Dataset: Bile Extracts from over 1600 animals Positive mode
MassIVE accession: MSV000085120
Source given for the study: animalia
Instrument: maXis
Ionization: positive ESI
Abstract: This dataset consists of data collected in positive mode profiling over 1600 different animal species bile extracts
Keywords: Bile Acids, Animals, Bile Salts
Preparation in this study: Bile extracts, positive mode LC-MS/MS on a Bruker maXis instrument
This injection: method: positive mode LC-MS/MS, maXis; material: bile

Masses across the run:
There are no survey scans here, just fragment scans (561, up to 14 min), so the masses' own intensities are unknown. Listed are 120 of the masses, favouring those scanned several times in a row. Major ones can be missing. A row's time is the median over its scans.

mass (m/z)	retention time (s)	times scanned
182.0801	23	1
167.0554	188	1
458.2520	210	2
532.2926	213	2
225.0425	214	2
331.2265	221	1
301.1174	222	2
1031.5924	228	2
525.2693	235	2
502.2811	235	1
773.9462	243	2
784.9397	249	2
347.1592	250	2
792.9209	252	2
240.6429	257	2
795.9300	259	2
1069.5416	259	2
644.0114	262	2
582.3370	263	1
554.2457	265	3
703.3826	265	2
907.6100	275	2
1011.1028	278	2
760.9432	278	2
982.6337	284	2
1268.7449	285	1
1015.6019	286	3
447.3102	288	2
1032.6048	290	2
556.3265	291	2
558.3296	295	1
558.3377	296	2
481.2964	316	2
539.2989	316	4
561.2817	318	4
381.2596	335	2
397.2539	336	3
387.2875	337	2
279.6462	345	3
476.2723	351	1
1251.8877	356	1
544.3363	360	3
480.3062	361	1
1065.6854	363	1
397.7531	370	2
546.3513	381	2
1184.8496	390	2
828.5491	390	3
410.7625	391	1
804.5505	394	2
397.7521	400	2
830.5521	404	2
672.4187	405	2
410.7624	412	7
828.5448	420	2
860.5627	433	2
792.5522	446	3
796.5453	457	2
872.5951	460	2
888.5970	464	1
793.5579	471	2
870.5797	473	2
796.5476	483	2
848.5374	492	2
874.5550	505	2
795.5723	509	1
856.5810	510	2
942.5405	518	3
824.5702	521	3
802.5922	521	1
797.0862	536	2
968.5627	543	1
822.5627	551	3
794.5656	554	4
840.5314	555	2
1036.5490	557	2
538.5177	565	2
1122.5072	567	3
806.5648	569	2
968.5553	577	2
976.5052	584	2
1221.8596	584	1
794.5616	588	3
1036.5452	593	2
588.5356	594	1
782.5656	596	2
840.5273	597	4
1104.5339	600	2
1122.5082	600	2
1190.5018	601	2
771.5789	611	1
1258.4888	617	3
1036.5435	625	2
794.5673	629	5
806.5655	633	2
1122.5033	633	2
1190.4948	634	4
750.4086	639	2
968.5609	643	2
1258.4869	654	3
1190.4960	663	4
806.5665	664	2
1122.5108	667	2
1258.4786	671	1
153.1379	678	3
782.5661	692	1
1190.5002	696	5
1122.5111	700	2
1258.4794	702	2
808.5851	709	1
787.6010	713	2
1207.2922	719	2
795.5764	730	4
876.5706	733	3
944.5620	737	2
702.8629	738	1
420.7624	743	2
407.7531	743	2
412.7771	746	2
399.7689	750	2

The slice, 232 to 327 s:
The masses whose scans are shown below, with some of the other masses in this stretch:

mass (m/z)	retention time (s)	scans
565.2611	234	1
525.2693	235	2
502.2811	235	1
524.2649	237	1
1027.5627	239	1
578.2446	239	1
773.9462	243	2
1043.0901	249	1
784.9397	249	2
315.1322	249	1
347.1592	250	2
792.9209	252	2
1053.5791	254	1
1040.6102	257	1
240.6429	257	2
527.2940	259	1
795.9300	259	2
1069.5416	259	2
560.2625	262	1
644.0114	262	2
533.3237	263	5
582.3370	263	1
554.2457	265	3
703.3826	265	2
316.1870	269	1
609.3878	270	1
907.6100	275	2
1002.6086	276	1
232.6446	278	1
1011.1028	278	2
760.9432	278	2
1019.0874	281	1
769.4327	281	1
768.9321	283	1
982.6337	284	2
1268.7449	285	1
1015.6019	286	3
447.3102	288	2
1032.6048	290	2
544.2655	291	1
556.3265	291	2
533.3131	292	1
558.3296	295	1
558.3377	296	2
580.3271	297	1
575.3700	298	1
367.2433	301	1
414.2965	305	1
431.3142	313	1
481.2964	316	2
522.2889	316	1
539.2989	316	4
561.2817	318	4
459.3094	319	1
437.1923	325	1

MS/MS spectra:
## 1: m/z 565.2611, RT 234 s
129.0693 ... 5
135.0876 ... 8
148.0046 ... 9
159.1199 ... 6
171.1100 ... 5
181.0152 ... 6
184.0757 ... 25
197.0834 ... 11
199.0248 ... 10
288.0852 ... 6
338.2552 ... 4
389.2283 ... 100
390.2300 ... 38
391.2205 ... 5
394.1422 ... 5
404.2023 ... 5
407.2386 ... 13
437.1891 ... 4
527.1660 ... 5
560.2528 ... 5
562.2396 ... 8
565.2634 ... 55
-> Ion formula probably C27H42NaO11+.
Annotated peaks:
m/z 129.0693 C10H9+
m/z 199.0248 C8H7O6+
m/z 389.2283 C21H34NaO5+
m/z 565.2634 C27H42NaO11+ precursor

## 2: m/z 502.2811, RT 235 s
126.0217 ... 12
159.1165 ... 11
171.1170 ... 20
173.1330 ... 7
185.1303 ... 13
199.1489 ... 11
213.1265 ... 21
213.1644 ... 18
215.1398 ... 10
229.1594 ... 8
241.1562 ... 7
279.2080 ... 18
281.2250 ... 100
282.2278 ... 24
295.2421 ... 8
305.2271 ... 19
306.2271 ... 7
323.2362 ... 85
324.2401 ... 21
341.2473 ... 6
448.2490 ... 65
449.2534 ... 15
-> Level 2: C25H43NO7S | [M+H]+ | OC1CC2CC(O)CCC2(C)C2CC(O)C3(C)C(C(C)CC(=O)NCCS(=O)(=O)O)CCC3C12.
Annotated peaks:
m/z 126.0217 C2H8NO3S+
m/z 159.1165 C12H15+
m/z 171.1170 C13H15+
m/z 173.1330 C13H17+
m/z 199.1489 C15H19+
m/z 213.1265 C15H17O+
m/z 213.1644 C16H21+
m/z 229.1594 C16H21O+
m/z 241.1562 C17H21O+
m/z 295.2421 C22H31+
m/z 323.2362 C23H31O+
m/z 448.2490 C25H38NO4S+ (loss of 3 H2O)

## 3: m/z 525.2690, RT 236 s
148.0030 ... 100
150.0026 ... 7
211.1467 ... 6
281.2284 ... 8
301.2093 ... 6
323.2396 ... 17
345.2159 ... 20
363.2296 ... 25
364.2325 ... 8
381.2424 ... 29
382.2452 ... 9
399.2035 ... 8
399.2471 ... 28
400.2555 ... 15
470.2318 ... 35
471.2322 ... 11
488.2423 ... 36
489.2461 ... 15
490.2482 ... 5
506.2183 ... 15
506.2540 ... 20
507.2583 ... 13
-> C27H41O10+; most likely C27H40O10 as [M+H]+. No structure assigned. A better scan would help confirm this.
Annotated peaks:
m/z 211.1467 C16H19+
m/z 281.2284 C21H29+
m/z 323.2396 C16H35O6+
m/z 363.2296 C25H31O2+
m/z 381.2424 C25H33O3+
m/z 399.2035 C20H31O8+
m/z 507.2583 C27H39O9+ (loss of H2O)
Possible structures for C27H40O10 [M+H]+ (probability):
CC12CC(=O)C3C(CCC4CC(O)CCC43C)C1CCC2C(=O)COC1OC(C(=O)O)C(O)C(O)C1O, p=0.06
CC12CC(=O)C3C(CCC4CC(OC5OC(C(=O)O)C(O)C(O)C5O)CCC43C)C1CCC2C(=O)CO, p=0.06
CC12CCC(=O)CC1CCC1C2CCC2(C)C1CCC2(O)C(=O)COC1OC(C(=O)O)C(O)C(O)C1O (in silico), p=0.03
none of these, p=0.85

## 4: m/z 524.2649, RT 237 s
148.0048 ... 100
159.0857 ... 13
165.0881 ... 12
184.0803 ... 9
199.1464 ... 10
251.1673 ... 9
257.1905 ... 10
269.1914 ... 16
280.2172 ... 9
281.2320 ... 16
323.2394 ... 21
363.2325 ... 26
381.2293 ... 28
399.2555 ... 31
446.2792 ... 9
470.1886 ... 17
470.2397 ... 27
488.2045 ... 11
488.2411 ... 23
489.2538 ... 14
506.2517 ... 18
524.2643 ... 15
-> Elutes with scan 2, and together they fit one molecule, C25H43NO7S, as [M+H]+ there and [M+Na]+ here. [M+Na]+ of C25H43NO7S; probably CC(CC(=O)NCCS(=O)(=O)O)C1CCC2C3C(O)CC4CC(O)CCC4(C)C3CC(O)C12C or a near isomer. Class: Steroids and steroid derivatives.
Annotated peaks:
m/z 165.0881 C8H14NaO2+
m/z 251.1673 C12H27O3S+
m/z 257.1905 C18H25O+
m/z 506.2517 C25H41NNaO6S+ (loss of H2O)
m/z 524.2643 C25H43NNaO7S+ precursor
Possible structures for C25H43NO7S [M+Na]+ (probability):
CC(CC(=O)NCCS(=O)(=O)O)C1CCC2C3C(O)CC4CC(O)CCC4(C)C3CC(O)C12C, p=0.31
CC12CCC(O)CC1CC(O)C1C2CC(O)C2(C)C(CCCC(=O)NCCS(=O)(=O)O)CCC12, p=0.03
none of these, p=0.66

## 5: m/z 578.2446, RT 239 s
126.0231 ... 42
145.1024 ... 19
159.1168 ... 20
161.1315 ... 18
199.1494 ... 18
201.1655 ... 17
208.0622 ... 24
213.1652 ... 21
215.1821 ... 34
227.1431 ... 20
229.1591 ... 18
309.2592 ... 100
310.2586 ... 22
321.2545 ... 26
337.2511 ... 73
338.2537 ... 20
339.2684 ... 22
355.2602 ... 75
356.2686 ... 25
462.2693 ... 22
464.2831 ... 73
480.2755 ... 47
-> C26H44NO9S2+; most likely C26H43NO9S2 as [M+H]+. No structure assigned. Class: Steroids and steroid derivatives.
Annotated peaks:
m/z 126.0231 C2H8NO3S+
m/z 145.1024 C11H13+
m/z 159.1168 C12H15+
m/z 161.1315 C12H17+
m/z 201.1655 C12H25S+
m/z 208.0622 C7H14NO4S+
m/z 215.1821 C13H27S+
m/z 227.1431 C16H19O+
m/z 229.1591 C16H21O+
m/z 310.2586 C19H36NS+
m/z 321.2545 C24H33+
m/z 337.2511 C24H33O+
m/z 355.2602 C24H35O2+
m/z 464.2831 C22H42NO9+
m/z 480.2755 C26H42NO5S+ (loss of H2O4S)
Possible structures for C26H43NO9S2 [M+H]+ (probability):
CC(CCC(=O)NCCS(=O)(=O)O)C1CCC2C3CCC4CC(OS(=O)(=O)O)CCC4(C)C3CC(=O)C12C (in silico), p=0.15
none of these, p=0.85

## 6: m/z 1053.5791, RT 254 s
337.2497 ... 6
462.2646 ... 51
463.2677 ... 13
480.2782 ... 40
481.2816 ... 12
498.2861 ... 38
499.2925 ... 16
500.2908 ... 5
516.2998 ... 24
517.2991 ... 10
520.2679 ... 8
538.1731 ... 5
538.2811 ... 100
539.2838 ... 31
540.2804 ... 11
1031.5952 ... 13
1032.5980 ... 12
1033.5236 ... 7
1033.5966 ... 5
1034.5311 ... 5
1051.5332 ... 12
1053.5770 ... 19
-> The ion is C52H90N2NaO14S2+.

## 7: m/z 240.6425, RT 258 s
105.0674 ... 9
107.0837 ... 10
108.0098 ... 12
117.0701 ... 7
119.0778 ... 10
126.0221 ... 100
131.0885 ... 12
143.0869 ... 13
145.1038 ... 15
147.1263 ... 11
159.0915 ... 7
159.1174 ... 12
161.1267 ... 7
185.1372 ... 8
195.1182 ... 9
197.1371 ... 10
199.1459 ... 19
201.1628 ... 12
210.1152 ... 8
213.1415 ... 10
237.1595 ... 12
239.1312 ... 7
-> No confident formula. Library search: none.

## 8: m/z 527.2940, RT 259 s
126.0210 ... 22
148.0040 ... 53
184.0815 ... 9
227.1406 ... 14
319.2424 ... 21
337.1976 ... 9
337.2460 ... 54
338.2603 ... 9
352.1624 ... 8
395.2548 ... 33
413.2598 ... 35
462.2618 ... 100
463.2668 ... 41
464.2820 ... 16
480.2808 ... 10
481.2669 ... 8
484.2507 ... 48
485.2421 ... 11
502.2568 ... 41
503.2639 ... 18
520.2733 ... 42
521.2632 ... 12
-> Neutral losses: C5H8O4 to 395.2548. No confident formula. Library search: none.

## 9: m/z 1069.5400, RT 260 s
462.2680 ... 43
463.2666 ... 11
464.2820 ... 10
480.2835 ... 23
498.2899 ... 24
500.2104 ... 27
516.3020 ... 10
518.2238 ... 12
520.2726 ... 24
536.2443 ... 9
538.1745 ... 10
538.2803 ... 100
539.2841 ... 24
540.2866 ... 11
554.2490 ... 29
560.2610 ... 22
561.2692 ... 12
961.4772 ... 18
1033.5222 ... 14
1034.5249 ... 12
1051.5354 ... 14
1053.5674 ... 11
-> The ion is C52H90KN2O14S2+. This ion alone may not settle the call. Much of the strong signal is not assigned to this ion.

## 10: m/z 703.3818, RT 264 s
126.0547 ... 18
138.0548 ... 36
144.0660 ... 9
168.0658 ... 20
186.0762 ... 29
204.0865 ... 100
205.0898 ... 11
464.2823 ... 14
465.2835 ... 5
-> Tentatively CC(=O)NC1C(OC2CCC3(C)C(C2)CC(O)C2C3CCC3(C)C(C(C)CCC(=O)NCCS(=O)(=O)O)CCC23)OC(CO)C(O)C1O or a related isomer (C34H58N2O11S, [M+H]+). Class: Steroids and steroid derivatives.
Annotated peaks:
m/z 126.0547 C6H8NO2+
m/z 138.0548 C7H8NO2+
m/z 144.0660 C6H10NO3+
m/z 168.0658 C8H10NO3+
m/z 186.0762 C8H12NO4+
m/z 204.0865 C8H14NO5+
Possible structures for C34H58N2O11S [M+H]+ (probability):
CC(=O)NC1C(OC2CCC3(C)C(C2)CC(O)C2C3CCC3(C)C(C(C)CCC(=O)NCCS(=O)(=O)O)CCC23)OC(CO)C(O)C1O, p=0.36
CC(=O)NC1C(OC2CCC3(C)C(CCC4C3CC(O)C3(C)C(C(C)CCC(=O)NCCS(=O)(=O)O)CCC43)C2)OC(CO)C(O)C1O, p=0.10
CC(=O)NC1C(OC2CC3CC(O)CCC3(C)C3CCC4(C)C(C(C)CCC(=O)NCCS(=O)(=O)O)CCC4C23)OC(CO)C(O)C1O (in silico), p=0.05
none of these, p=0.49

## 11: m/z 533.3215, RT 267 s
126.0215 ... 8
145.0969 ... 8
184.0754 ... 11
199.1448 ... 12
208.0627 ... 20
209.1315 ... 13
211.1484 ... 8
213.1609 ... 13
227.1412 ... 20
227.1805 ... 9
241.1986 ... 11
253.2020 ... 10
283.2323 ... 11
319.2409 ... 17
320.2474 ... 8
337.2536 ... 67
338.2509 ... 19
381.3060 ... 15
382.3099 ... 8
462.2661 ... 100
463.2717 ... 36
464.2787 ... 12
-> Tentative: Taurocholic acid (C26H45NO7S, [M+NH4]+), CC(CCC(=O)NCCS(=O)(=O)O)C1CCC2C3C(O)CC4CC(O)CCC4(C)C3CC(O)C12C, or a close isomer.
Annotated peaks:
m/z 126.0215 C2H8NO3S+
m/z 145.0969 C6H13N2O2+
m/z 199.1448 C10H19N2O2+
m/z 208.0627 C7H14NO4S+
m/z 211.1484 C16H19+
m/z 213.1609 C11H21N2O2+
m/z 227.1412 C16H19O+
m/z 241.1986 C15H29S+
m/z 462.2661 C26H40NO4S+

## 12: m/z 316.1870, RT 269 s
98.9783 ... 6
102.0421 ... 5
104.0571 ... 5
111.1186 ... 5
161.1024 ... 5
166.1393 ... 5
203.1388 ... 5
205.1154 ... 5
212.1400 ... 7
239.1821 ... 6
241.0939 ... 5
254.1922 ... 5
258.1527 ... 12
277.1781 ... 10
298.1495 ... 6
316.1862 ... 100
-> The ion is C17H27NNaO3+. This ion alone may not settle the call.

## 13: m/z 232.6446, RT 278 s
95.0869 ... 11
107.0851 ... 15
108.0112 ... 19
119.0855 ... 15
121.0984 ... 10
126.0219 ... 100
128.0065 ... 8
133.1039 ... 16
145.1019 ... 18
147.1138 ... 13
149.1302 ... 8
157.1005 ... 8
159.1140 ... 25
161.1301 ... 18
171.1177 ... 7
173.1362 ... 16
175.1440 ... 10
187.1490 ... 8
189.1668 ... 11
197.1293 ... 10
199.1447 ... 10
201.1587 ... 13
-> No confident formula. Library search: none.

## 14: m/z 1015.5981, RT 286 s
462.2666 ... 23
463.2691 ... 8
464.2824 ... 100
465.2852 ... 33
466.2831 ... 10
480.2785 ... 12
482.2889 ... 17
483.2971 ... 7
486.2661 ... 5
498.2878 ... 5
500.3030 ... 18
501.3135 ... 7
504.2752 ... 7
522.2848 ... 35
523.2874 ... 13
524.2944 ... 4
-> Ion formula probably C54H88NaO16+. This ion alone may not settle the call. Much of the strong signal is not assigned to this ion.

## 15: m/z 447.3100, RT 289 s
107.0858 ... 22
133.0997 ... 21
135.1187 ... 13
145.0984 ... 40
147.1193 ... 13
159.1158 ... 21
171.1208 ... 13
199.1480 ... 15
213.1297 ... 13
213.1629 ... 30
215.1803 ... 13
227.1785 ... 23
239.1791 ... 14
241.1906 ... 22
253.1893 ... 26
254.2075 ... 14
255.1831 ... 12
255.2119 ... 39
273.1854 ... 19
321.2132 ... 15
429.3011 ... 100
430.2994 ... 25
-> C27H43O5+; most likely C27H46O7 as [M+H-2H2O]+. No structure assigned. Class: Steroids and steroid derivatives.
Annotated peaks:
m/z 107.0858 C8H11+
m/z 133.0997 C10H13+
m/z 159.1158 C12H15+
m/z 199.1480 C15H19+
m/z 213.1629 C16H21+
m/z 215.1803 C16H23+
m/z 227.1785 C17H23+
m/z 239.1791 C18H23+
m/z 255.2119 C19H27+
m/z 273.1854 C18H25O2+
m/z 429.3011 C27H41O4+ (loss of H2O)

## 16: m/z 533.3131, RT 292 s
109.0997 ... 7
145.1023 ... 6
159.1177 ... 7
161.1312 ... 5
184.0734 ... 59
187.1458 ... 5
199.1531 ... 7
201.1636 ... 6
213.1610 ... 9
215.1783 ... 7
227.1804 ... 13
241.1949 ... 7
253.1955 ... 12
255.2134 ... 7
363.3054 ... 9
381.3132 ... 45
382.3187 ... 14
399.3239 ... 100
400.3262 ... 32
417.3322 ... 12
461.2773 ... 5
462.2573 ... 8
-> Fragments with one fitting formula: 159.1177 C12H15+. No confident formula. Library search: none.

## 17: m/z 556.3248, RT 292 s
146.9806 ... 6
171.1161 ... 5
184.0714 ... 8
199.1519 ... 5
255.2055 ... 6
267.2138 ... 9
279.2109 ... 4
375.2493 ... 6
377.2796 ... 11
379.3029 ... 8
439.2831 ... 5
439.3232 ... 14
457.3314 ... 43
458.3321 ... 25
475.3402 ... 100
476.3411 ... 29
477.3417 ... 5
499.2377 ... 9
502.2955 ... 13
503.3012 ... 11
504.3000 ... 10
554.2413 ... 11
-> Tentatively CC(CCC(O)C(C)C(=O)NCCS(=O)(=O)O)C1CCC2C3C(O)CC4CC(O)CCC4(C)C3CC(O)C12C or a related isomer (C29H51NO8S, [M+H-H2O]+). Class: Steroids and steroid derivatives. A better scan would help confirm this.
Annotated peaks:
m/z 171.1161 C13H15+
m/z 199.1519 C12H23S+
m/z 267.2138 C17H31S+
m/z 279.2109 C21H27+
m/z 375.2493 C23H35O4+
m/z 439.3232 C26H47O3S+
m/z 458.3321 C25H48NO4S+ (loss of C4H2O3)
m/z 475.3402 C29H47O5+ (loss of H3NO2S)
m/z 502.2955 C29H44NO4S+ (loss of 3 H2O)
m/z 503.3012 C26H47O7S+ (loss of C3H3N)
m/z 504.3000 C25H46NO7S+ (loss of C4H4)

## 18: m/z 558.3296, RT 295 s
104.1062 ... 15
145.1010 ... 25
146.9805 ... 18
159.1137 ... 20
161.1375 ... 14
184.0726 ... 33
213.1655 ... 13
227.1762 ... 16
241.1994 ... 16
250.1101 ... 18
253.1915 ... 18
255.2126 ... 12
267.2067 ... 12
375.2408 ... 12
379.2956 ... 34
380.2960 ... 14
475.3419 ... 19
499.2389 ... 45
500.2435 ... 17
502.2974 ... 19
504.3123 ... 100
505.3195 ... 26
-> Fragments with one fitting formula: 145.1010 C11H13+, 104.1062 C5H14NO+. No confident formula. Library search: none.

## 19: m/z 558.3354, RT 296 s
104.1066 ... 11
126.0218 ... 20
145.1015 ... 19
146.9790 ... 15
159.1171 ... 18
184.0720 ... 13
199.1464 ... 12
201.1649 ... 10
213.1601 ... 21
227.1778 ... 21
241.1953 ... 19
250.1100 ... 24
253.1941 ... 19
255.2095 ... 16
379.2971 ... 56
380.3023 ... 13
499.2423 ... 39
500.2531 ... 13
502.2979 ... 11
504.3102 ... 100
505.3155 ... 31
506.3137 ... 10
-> Fragments with one fitting formula: 159.1171 C12H15+, 145.1015 C11H13+, 104.1066 C5H14NO+. No confident formula. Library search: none.

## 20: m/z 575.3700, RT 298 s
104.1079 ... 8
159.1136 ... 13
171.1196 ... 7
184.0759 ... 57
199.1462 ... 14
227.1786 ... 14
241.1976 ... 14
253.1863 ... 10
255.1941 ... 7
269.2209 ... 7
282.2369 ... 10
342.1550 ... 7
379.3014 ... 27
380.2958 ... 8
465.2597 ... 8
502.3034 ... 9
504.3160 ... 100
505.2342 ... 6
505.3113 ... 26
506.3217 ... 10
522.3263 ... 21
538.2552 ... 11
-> Fragments with one fitting formula: 104.1079 C5H14NO+. No confident formula. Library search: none.

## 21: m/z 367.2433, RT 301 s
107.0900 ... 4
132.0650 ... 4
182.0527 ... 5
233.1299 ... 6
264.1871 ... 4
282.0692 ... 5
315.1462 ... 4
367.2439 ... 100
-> The ion is C19H36NaO5+. This ion alone may not settle the call.

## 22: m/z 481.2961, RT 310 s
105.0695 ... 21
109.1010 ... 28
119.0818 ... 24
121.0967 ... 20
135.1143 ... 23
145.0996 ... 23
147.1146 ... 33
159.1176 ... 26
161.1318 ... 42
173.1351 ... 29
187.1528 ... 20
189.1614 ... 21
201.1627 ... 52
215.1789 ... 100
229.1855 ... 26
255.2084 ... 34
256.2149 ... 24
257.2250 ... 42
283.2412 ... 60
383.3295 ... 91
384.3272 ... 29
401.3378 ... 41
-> Ion formula probably C27H45O5S+.
Annotated peaks:
m/z 105.0695 C8H9+
m/z 109.1010 C8H13+
m/z 145.0996 C11H13+
m/z 159.1176 C12H15+
m/z 161.1318 C12H17+
m/z 173.1351 C10H21S+
m/z 187.1528 C11H23S+
m/z 201.1627 C15H21+
m/z 215.1789 C16H23+
m/z 255.2084 C19H27+
m/z 257.2250 C19H29+
m/z 283.2412 C21H31+
m/z 383.3295 C27H43O+ (loss of H2O4S)
m/z 401.3378 C27H45O2+ (loss of SO3)

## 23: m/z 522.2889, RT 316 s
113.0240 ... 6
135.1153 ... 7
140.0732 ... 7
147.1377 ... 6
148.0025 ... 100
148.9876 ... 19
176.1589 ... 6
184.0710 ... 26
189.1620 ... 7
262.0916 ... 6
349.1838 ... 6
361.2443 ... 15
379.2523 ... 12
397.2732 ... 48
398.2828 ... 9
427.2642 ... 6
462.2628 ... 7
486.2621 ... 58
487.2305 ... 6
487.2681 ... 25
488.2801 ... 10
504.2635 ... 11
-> C26H45NNaO6S+; most likely C26H45NO6S as [M+Na]+. No structure assigned. Class: Steroids and steroid derivatives.
Annotated peaks:
m/z 113.0240 C5H5O3+
m/z 147.1377 C8H19O2+
m/z 148.9876 C2H6NaO4S+
m/z 262.0916 C14H16NO2S+
m/z 349.1838 C20H29O3S+
m/z 379.2523 C19H39O5S+
m/z 398.2828 C24H41NNaS+
m/z 427.2642 C25H40NaO2S+ (loss of CH5NO4)
m/z 462.2628 C24H41NNaO4S+ (loss of C2H4O2)
Possible structures for C26H45NO6S [M+Na]+ (probability):
Taurodeoxycholic acid, CC(CCC(=O)NCCS(=O)(=O)O)C1CCC2C3CCC4CC(O)CCC4(C)C3CC(O)C12C, p=0.28
none of these, p=0.72

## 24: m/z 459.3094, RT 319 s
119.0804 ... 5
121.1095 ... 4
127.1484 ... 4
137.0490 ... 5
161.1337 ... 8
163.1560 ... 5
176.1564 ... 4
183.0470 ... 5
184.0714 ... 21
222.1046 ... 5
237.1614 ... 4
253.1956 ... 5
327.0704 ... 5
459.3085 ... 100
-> Fragments with one fitting formula: 163.1560 C6H19N4O+, 127.1484 C9H19+, 119.0804 C4H11N2O2+. No confident formula. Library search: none.

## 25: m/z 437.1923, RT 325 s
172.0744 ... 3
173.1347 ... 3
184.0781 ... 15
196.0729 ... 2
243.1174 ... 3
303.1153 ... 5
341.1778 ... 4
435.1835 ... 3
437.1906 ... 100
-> Ion formula probably C24H30NaO6+. A better scan would help confirm this.

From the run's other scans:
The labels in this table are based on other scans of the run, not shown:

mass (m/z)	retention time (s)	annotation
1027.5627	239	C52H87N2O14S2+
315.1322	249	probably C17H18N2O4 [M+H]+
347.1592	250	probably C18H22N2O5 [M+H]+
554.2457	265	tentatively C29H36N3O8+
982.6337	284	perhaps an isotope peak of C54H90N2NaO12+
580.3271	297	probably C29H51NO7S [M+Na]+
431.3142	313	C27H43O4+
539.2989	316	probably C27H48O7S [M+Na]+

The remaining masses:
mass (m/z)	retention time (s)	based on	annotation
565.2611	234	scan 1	tentatively C27H42NaO11+
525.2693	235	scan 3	probably C27H40O10 [M+H]+
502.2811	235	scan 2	putatively CC(CC(=O)NCCS(=O)(=O)O)C1CCC2C3C(O)CC4CC(O)CCC4(C)C3CC(O)C12C, C25H43NO7S [M+H]+
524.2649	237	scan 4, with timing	probably [M+Na]+ of the molecule that gives 502.2811 (C25H43NO7S)
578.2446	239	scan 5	probably C26H43NO9S2 [M+H]+
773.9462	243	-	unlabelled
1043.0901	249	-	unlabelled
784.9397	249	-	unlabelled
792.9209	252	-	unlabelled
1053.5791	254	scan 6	probably C52H90N2NaO14S2+
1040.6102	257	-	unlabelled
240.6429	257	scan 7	unlabelled
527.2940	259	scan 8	unlabelled
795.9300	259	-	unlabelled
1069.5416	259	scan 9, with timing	probably [2M+K]+ of the molecule that gives 533.3237 (tentatively Taurocholic acid or an isomer)
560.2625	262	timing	probably [M+2Na-H]+ of the molecule that gives 533.3237 (tentatively Taurocholic acid or an isomer)
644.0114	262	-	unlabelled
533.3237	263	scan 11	tentatively Taurocholic acid or an isomer, C26H45NO7S [M+NH4]+
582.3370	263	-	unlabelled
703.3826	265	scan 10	tentatively CC(=O)NC1C(OC2CCC3(C)C(C2)CC(O)C2C3CCC3(C)C(C(C)CCC(=O)NCCS(=O)(=O)O)CCC23)OC(CO)C(O)C1O or an isomer, C34H58N2O11S [M+H]+
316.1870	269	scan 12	probably C17H27NNaO3+
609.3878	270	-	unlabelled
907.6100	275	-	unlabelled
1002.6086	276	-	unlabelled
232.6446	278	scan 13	unlabelled
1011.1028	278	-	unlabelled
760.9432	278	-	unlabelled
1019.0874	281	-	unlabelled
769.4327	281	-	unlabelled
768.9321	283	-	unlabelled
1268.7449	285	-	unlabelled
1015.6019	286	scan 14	tentatively C54H88NaO16+ (the spectrum may be mixed)
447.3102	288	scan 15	probably C27H46O7 [M+H-2H2O]+
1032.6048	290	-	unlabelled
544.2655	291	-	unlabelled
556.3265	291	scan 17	tentatively CC(CCC(O)C(C)C(=O)NCCS(=O)(=O)O)C1CCC2C3C(O)CC4CC(O)CCC4(C)C3CC(O)C12C or an isomer, C29H51NO8S [M+H-H2O]+
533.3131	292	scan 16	unlabelled
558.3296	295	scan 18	unlabelled
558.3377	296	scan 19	unlabelled
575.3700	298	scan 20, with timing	probably [M+NH4]+ of the molecule that gives 580.3271 (C29H51NO7S)
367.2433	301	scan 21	probably C19H36NaO5+
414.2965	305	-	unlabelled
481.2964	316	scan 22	tentatively C27H45O5S+
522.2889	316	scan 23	probably C26H45NO6S [M+Na]+
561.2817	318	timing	probably [M+2Na-H]+ of the molecule that gives 539.2989 (C27H48O7S)
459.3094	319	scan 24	unlabelled
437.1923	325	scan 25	tentatively C24H30NaO6+

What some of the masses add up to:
- At 235 s, 2 masses probably come from one molecule, putatively CC(CC(=O)NCCS(=O)(=O)O)C1CCC2C3C(O)CC4CC(O)CCC4(C)C3CC(O)C12C (C25H43NO7S): 502.2811 [M+H]+ and 524.2649 [M+Na]+.
- At 263 s, 3 masses probably come from one molecule, tentatively Taurocholic acid or an isomer (C26H45NO7S): 533.3237 [M+NH4]+, 560.2625 [M+2Na-H]+ and 1069.5416 [2M+K]+.
- At 297 s, 2 masses probably come from one molecule, C29H51NO7S: 580.3271 [M+Na]+ and 575.3700 [M+NH4]+.
- At 316 s, 2 masses probably come from one molecule, C27H48O7S: 539.2989 [M+Na]+ and 561.2817 [M+2Na-H]+.